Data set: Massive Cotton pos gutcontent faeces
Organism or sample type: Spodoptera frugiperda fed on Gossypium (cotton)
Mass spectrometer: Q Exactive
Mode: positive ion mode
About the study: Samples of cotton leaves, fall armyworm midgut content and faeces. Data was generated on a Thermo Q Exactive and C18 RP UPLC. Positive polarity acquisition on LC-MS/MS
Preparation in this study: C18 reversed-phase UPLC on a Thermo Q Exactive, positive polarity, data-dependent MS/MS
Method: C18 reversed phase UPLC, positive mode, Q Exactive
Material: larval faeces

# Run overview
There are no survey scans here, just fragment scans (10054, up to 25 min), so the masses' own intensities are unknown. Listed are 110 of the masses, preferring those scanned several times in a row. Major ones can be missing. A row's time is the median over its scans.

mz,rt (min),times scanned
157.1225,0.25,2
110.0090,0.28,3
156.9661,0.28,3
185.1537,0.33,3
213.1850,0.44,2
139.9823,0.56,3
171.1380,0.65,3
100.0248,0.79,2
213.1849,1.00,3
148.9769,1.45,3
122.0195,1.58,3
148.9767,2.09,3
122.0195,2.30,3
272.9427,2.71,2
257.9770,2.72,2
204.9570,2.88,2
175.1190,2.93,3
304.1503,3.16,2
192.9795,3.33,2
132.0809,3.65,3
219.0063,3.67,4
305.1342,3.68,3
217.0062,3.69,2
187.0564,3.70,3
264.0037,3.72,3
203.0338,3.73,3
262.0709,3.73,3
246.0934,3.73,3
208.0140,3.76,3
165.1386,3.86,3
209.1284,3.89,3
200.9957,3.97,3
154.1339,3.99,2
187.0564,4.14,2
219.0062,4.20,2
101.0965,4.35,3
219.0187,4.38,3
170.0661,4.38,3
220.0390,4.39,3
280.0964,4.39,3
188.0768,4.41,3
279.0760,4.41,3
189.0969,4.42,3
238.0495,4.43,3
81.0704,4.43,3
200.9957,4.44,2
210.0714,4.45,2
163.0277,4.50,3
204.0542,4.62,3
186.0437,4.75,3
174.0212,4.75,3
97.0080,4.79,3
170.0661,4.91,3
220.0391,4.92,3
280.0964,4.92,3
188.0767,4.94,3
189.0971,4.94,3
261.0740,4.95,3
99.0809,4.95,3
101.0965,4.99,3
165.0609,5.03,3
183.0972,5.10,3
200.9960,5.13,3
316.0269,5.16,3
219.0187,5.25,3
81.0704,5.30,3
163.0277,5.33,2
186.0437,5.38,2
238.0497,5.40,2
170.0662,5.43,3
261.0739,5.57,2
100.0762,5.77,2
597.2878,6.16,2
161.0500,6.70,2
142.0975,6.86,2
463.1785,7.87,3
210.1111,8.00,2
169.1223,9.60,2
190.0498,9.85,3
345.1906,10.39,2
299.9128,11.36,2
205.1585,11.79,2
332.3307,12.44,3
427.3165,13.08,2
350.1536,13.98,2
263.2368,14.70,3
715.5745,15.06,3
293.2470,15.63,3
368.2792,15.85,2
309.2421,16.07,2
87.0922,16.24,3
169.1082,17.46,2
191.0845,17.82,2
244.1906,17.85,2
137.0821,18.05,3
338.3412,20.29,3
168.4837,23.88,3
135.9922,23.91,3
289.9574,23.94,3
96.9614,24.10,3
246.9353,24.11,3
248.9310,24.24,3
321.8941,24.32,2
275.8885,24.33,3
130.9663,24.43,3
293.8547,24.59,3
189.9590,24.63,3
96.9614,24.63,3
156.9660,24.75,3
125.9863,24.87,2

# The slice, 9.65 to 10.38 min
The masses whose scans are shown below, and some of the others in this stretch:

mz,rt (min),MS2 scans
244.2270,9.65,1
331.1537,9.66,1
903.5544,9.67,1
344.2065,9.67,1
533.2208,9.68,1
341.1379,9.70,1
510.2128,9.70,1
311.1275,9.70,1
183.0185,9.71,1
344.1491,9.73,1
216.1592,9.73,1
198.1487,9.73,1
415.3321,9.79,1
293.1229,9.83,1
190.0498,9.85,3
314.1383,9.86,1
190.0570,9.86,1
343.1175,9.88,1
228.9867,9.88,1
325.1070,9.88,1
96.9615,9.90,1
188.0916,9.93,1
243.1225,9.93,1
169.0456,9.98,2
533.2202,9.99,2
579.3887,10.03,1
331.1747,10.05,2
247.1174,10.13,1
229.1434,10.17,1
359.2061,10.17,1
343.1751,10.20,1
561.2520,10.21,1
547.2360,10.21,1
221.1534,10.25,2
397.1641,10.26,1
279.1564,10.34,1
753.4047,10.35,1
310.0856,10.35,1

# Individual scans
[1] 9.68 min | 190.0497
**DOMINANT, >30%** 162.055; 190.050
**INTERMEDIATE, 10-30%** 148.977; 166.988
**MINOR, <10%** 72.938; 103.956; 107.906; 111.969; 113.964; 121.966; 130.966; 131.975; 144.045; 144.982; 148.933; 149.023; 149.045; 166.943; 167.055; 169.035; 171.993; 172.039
Likely formula C10H7NO3 ([M+H]+, ion C10H8NO3+). Estimated probability 0.96.
Ranked candidates for C10H7NO3 [M+H]+: Kynurenic acid, O=C(O)c1cc(=O)c2ccccc2[nH]1 0.36; 8-hydroxy-2-quinolinecarboxylic acid, O=C(O)c1ccc2cccc(O)c2n1 0.21; none of these 0.43
Peak formulas, by exact mass: 190.050: C10H8NO3+ precursor; 162.055: C9H8NO2+; 144.045: C9H6NO+

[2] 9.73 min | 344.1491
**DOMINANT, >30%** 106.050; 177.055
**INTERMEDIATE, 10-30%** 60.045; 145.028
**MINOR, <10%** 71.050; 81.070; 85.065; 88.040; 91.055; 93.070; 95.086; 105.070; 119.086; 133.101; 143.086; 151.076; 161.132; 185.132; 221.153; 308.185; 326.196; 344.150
[M+H]+ of C19H21NO5, probably n-feruloyl-3-methoxytyramine, COc1cc(C=CC(=O)NCCc2ccc(O)c(OC)c2)ccc1O. Estimated probability 0.80.
Ranked candidates for C19H21NO5 [M+H]+: n-feruloyl-3-methoxytyramine, COc1cc(C=CC(=O)NCCc2ccc(O)c(OC)c2)ccc1O 0.80; Feruloyl O-methyldopamine, COc1ccc(CCNC(=O)C=Cc2ccc(O)c(OC)c2)cc1O 0.07; COc1ccc(C=CC(=O)NCCc2ccc(O)c(OC)c2)cc1O 0.03; none of these 0.10
Peak formulas, by exact mass: 344.150: C19H22NO5+ precursor; 177.055: C10H9O3+ feruloyl acylium; 145.028: C9H5O2+; 119.086: C9H11+; 106.050: C3H8NO3+; 88.040: C3H6NO2+; 60.045: C2H6NO+

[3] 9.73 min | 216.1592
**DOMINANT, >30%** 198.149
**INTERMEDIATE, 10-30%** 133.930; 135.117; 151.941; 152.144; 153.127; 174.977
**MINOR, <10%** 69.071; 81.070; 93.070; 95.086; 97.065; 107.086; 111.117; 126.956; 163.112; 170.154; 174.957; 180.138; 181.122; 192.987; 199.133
Likely formula C11H21NO3 ([M+H]+, ion C11H22NO3+). Estimated probability 0.93.
Ranked candidates for C11H21NO3 [M+H]+: 11-amino-11-oxoundecanoic acid, NC(=O)CCCCCCCCCC(=O)O (in silico) 0.12; none of these 0.88
Peak formulas, by exact mass: 198.149: C11H20NO2+; 180.138: C11H18NO+; 170.154: C10H20NO+; 153.127: C10H17O+; 152.144: C10H18N+; 135.117: C10H15+; 69.071: C5H9+

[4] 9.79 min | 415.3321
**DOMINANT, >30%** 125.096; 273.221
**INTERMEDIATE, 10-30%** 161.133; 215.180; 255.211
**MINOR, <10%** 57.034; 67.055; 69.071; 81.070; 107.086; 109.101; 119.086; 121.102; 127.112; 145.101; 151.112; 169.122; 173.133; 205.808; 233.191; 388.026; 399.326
By mass alone: 161.133 C12H17+, 127.112 C8H15O+, 125.096 C8H13O+, 121.102 C9H13+, 109.101 C8H13+, 107.086 C8H11+, 81.070 C6H9+. No confident formula. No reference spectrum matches.

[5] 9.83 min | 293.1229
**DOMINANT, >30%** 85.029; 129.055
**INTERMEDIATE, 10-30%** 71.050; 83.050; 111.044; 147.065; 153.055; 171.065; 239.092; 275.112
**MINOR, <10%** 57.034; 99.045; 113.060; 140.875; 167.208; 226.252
Composition C12H21O8+; not identified further. Estimated probability 1.00.
Peak formulas, by exact mass: 275.112: C12H19O7+; 239.092: C12H15O5+; 171.065: C8H11O4+; 153.055: C8H9O3+; 147.065: C6H11O4+; 129.055: C6H9O3+; 113.060: C6H9O2+; 111.044: C6H7O2+; 99.045: C5H7O2+; 85.029: C4H5O2+; 83.050: C5H7O+; 71.050: C4H7O+; 57.034: C3H5O+

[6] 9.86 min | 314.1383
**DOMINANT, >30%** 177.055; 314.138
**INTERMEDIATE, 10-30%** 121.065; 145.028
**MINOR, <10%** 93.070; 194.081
C18H19NO4, seen as [M+H]+. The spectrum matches feruloyltyramine, COc1cc(C=CC(=O)NCCc2ccc(O)cc2)ccc1O (MSI level 2). Isomers are not excluded.
Peak formulas, by exact mass: 314.138: C18H20NO4+ precursor; 194.081: C10H12NO3+ (*NC(=O)C=Cc1ccc(O)c(OC)c1); 177.055: C10H9O3+ feruloyl acylium; 145.028: C9H5O2+; 121.065: C8H9O+ (*CCc1ccc(O)cc1); 93.070: C7H9+

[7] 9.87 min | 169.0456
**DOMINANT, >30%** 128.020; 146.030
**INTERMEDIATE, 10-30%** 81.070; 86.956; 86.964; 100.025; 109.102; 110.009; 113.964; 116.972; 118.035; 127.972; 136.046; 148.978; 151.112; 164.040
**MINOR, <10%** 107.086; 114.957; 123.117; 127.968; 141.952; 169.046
No confident formula. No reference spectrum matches.

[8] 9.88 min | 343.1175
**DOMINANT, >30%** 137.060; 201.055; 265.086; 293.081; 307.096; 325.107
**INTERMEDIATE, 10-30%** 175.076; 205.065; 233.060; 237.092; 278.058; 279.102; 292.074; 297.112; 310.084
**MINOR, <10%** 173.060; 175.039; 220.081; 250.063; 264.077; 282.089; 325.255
Composition C19H19O6+; not identified further. Estimated probability 1.00.
Peak formulas, by exact mass: 325.107: C19H17O5+; 310.084: C18H14O5+•; 307.096: C19H15O4+; 297.112: C18H17O4+; 293.081: C18H13O4+; 292.074: C18H12O4+•; 279.102: C18H15O3+; 278.058: C17H10O4+•; 265.086: C17H13O3+; 237.092: C16H13O2+; 233.060: C16H9O2+; 205.065: C15H9O+; 201.055: C12H9O3+; 175.076: C11H11O2+; 175.039: C10H7O3+; 173.060: C11H9O2+; 137.060: C8H9O2+

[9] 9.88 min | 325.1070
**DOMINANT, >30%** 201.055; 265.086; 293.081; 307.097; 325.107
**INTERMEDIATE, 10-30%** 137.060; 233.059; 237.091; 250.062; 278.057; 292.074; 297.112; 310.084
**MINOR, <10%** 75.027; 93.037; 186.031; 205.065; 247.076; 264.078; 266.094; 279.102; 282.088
Composition C19H17O5+; not identified further. Estimated probability 1.00.
Peak formulas, by exact mass: 325.107: C19H17O5+ precursor; 310.084: C18H14O5+•; 307.097: C19H15O4+; 293.081: C18H13O4+; 292.074: C18H12O4+•; 279.102: C18H15O3+; 278.057: C17H10O4+•; 265.086: C17H13O3+; 250.062: C16H10O3+•; 247.076: C17H11O2+; 237.091: C16H13O2+; 233.059: C16H9O2+; 205.065: C15H9O+; 201.055: C12H9O3+; 137.060: C8H9O2+

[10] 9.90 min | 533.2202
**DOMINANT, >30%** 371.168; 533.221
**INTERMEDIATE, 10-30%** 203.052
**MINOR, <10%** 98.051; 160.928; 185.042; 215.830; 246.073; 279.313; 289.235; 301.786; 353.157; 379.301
Likely formula C22H38O13 ([M+Na]+, ion C22H38NaO13+). Estimated probability 0.97. Likely class: Saccharolipids.
Ranked candidates for C22H38O13 [M+Na]+: CC(C)CC(=O)OC1C(CO)OC(OC2(CO)OC(CO)C(O)C2O)C(OC(=O)CC(C)C)C1O 0.07; CCC(C)C(=O)OC1C(O)C(OC2(CO)OC(CO)C(O)C2O)OC(CO)C1OC(=O)CC(C)C 0.06; CC(C)CC(=O)OC1C(CO)OC(OC2(CO)OC(CO)C(O)C2O)C(O)C1OC(=O)CC(C)C 0.06; CCC(C)C(=O)OC1C(CO)OC(OC2(CO)OC(CO)C(O)C2O)C(OC(=O)C(C)CC)C1O 0.05; none of these 0.76
Peak formulas, by exact mass: 533.221: C22H38NaO13+ precursor; 371.168: C16H28NaO8+; 353.157: C16H26NaO7+; 203.052: C6H12NaO6+; 185.042: C6H10NaO5+

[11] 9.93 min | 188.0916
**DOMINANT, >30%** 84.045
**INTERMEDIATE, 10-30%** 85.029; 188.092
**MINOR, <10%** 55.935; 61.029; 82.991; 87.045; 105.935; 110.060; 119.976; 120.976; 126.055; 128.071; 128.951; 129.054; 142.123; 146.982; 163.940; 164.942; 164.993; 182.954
Tentative composition C8H14NO4+. This spectrum alone may not be enough to confirm it. Estimated probability 0.84.
Ranked candidates for C8H15NO5 [M+H-H2O]+: 2-(Acetylamino)-2,6-Dideoxy-Alpha-Galactopyranose, CC(=O)NC1C(O)OC(C)C(O)C1O 0.31; N-(3,4,5-trihydroxy-6-methyloxan-2-yl)acetamide, CC(=O)NC1OC(C)C(O)C(O)C1O 0.03; none of these 0.66
Peak formulas, by exact mass: 188.092: C8H14NO4+ precursor; 128.071: C6H10NO2+; 126.055: C6H8NO2+; 87.045: C4H7O2+; 85.029: C4H5O2+; 84.045: C4H6NO+

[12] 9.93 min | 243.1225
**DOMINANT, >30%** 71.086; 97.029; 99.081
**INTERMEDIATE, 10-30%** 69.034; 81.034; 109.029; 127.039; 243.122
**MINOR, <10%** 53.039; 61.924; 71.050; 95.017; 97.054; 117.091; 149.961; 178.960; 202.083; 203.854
Composition C12H19O5+; not identified further. Estimated probability 1.00.
Peak formulas, by exact mass: 243.122: C12H19O5+ precursor; 127.039: C6H7O3+; 117.091: C6H13O2+; 109.029: C6H5O2+; 99.081: C6H11O+; 97.029: C5H5O2+; 81.034: C5H5O+; 71.086: C5H11+; 71.050: C4H7O+; 69.034: C4H5O+; 53.039: C4H5+

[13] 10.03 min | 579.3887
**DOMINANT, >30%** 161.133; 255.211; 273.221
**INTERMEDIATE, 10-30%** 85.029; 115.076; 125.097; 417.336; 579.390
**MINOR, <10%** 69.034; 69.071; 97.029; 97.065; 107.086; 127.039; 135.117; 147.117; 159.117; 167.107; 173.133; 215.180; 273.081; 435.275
[M+H]+ of C33H54O8; probably Timosaponin a1, CC1CCC2(OC1)OC1CC3C4CCC5CC(OC6OC(CO)C(O)C(O)C6O)CCC5(C)C4CCC3(C)C1C2C or a near isomer. Estimated probability 0.89.
Ranked candidates: Timosaponin a1, CC1CCC2(OC1)OC1CC3C4CCC5CC(OC6OC(CO)C(O)C(O)C6O)CCC5(C)C4CCC3(C)C1C2C as [M+H]+ 0.49; Asparagoside B, CC(CCC1(O)OC2CC3C4CCC5CC(O)CCC5(C)C4CCC3(C)C2C1C)COC1OC(CO)C(O)C(O)C1O as [M+H-H2O]+ 0.05; CC1CCC2(OC1)OC1CC3C4CCC5CC(OC(O)C(O)=C(O)C(O)CCO)CCC5(C)C4CCC3(C)C1C2C as [M+H]+ 0.03; none of these 0.43
Peak formulas, by exact mass: 579.390: C33H55O8+ precursor; 435.275: C25H39O6+; 417.336: C27H45O3+; 273.221: C19H29O+; 255.211: C19H27+; 215.180: C16H23+; 167.107: C10H15O2+; 161.133: C12H17+; 159.117: C12H15+; 147.117: C11H15+; 135.117: C10H15+; 125.097: C8H13O+; 115.076: C6H11O2+; 85.029: C4H5O2+; 69.071: C5H9+

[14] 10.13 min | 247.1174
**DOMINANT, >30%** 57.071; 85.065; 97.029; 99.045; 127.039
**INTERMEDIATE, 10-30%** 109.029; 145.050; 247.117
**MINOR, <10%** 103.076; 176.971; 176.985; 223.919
Composition C11H19O6+; not identified further. Estimated probability 1.00.
Peak formulas, by exact mass: 247.117: C11H19O6+ precursor; 145.050: C6H9O4+; 127.039: C6H7O3+; 109.029: C6H5O2+; 103.076: C5H11O2+; 99.045: C5H7O2+; 97.029: C5H5O2+; 85.065: C5H9O+; 57.071: C4H9+

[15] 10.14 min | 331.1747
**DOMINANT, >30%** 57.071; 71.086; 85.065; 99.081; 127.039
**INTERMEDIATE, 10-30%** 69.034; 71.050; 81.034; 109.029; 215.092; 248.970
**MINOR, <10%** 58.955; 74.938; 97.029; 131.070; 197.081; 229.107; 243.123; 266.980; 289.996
Composition C16H27O7+; not identified further. Estimated probability 1.00.
Peak formulas, by exact mass: 243.123: C12H19O5+; 229.107: C11H17O5+; 215.092: C10H15O5+; 197.081: C10H13O4+; 131.070: C6H11O3+; 127.039: C6H7O3+; 109.029: C6H5O2+; 99.081: C6H11O+; 97.029: C5H5O2+; 85.065: C5H9O+; 81.034: C5H5O+; 71.086: C5H11+; 71.050: C4H7O+; 69.034: C4H5O+; 57.071: C4H9+

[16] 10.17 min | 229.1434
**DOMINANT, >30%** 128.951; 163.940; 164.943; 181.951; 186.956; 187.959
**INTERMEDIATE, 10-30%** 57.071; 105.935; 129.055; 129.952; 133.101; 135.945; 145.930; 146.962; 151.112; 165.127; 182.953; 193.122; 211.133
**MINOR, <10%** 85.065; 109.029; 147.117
Tentative composition C12H21O4+. Some main peaks are unassigned, so the spectrum may be mixed.

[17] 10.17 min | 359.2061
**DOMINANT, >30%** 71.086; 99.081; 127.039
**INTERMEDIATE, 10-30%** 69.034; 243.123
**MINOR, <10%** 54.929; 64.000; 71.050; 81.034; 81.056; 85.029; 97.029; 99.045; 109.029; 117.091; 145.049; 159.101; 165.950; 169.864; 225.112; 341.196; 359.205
Composition C18H31O7+; not identified further. Estimated probability 0.99.
Peak formulas, by exact mass: 359.205: C18H31O7+ precursor; 243.123: C12H19O5+; 225.112: C12H17O4+; 127.039: C6H7O3+; 109.029: C6H5O2+; 99.081: C6H11O+; 81.034: C5H5O+; 71.086: C5H11+; 69.034: C4H5O+

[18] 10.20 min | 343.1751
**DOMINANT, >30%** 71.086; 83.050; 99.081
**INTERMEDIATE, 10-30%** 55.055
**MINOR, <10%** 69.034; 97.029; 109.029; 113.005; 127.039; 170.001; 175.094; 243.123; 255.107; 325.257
Tentative composition C17H27O7+. Estimated probability 0.86.
Peak formulas, by exact mass: 127.039: C6H7O3+; 109.029: C6H5O2+; 99.081: C6H11O+; 83.050: C5H7O+; 71.086: C5H11+; 69.034: C4H5O+; 55.055: C4H7+

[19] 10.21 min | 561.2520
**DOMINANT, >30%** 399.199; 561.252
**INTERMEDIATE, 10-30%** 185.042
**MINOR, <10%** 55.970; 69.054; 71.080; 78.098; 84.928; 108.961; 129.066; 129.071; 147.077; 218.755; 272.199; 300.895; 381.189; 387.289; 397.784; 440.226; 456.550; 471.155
Tentative composition C24H42NaO13+. Estimated probability 0.74.
Peak formulas, by exact mass: 561.252: C24H42NaO13+ precursor; 399.199: C18H32NaO8+; 185.042: C6H10NaO5+

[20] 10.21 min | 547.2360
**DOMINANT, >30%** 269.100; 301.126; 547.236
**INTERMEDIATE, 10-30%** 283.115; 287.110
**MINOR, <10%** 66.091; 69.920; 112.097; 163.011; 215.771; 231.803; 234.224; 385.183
Likely formula C23H40O13 ([M+Na]+, ion C23H40NaO13+). Another ion of the same compound would help confirm this. Estimated probability 0.74.
Peak formulas, by exact mass: 547.236: C23H40NaO13+ precursor; 385.183: C17H30NaO8+; 301.126: C12H22NaO7+; 287.110: C11H20NaO7+; 283.115: C12H20NaO6+; 269.100: C11H18NaO6+

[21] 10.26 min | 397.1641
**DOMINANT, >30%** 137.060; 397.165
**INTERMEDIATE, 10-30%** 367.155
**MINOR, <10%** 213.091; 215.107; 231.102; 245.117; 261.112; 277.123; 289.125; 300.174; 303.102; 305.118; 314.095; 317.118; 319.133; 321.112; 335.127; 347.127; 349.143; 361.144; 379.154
Precursor loses H2O to 379.154, CH2O to 367.155, 2 H2O to 361.144. No confident formula. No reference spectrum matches.

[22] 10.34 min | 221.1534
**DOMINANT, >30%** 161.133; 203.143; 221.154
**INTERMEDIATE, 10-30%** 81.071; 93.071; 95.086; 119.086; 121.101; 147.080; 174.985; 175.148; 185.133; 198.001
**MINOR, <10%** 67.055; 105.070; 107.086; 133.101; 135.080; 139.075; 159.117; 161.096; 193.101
Composition C14H21O2+; not identified further. Estimated probability 1.00.
Peak formulas, by exact mass: 221.154: C14H21O2+ precursor; 203.143: C14H19O+; 185.133: C14H17+; 175.148: C13H19+; 161.133: C12H17+; 161.096: C11H13O+; 159.117: C12H15+; 147.080: C10H11O+; 139.075: C8H11O2+; 135.080: C9H11O+; 133.101: C10H13+; 121.101: C9H13+; 119.086: C9H11+; 107.086: C8H11+; 105.070: C8H9+; 95.086: C7H11+; 93.071: C7H9+; 81.071: C6H9+; 67.055: C5H7+

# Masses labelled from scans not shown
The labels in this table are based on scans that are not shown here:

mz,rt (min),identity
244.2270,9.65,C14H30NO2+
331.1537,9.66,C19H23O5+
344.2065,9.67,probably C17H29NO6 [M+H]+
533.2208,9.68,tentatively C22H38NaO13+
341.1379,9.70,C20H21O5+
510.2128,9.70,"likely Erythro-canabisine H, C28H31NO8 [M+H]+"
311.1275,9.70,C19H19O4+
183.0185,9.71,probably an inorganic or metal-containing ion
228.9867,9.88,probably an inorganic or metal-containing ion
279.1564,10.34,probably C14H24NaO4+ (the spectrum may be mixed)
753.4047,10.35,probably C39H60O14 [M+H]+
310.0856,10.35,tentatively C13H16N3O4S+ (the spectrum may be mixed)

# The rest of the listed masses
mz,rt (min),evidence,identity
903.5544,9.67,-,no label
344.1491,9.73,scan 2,"likely n-feruloyl-3-methoxytyramine, C19H21NO5 [M+H]+"
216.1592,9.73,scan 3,probably C11H21NO3 [M+H]+
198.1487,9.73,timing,probably [M+H-H2O]+ of the molecule that gives 216.1592 (C11H21NO3)
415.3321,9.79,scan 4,no label
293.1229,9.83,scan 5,C12H21O8+
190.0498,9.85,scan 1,probably C10H7NO3 [M+H]+
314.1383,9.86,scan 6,"putatively feruloyltyramine, C18H19NO4 [M+H]+"
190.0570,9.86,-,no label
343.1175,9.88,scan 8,C19H19O6+
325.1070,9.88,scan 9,C19H17O5+
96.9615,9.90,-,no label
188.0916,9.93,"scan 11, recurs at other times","tentatively C8H14NO4+ (perhaps background, or a peak's tail)"
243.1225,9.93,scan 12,C12H19O5+
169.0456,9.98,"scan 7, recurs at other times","no label (perhaps background, or a peak's tail)"
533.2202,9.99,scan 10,probably C22H38O13 [M+Na]+
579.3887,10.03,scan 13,"likely Timosaponin a1 or an isomer, C33H54O8 [M+H]+"
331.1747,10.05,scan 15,C16H27O7+
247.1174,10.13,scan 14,C11H19O6+
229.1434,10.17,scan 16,tentatively C12H21O4+ (the spectrum may be mixed)
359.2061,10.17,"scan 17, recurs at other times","C18H31O7+ (perhaps background, or a peak's tail)"
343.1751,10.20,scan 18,tentatively C17H27O7+
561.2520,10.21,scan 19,tentatively C24H42NaO13+
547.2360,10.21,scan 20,probably C23H40O13 [M+Na]+
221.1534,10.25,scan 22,C14H21O2+
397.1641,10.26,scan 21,no label

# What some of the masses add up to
- At 9.73 min, 2 masses probably come from one molecule, C11H21NO3: 216.1592 [M+H]+ and 198.1487 [M+H-H2O]+.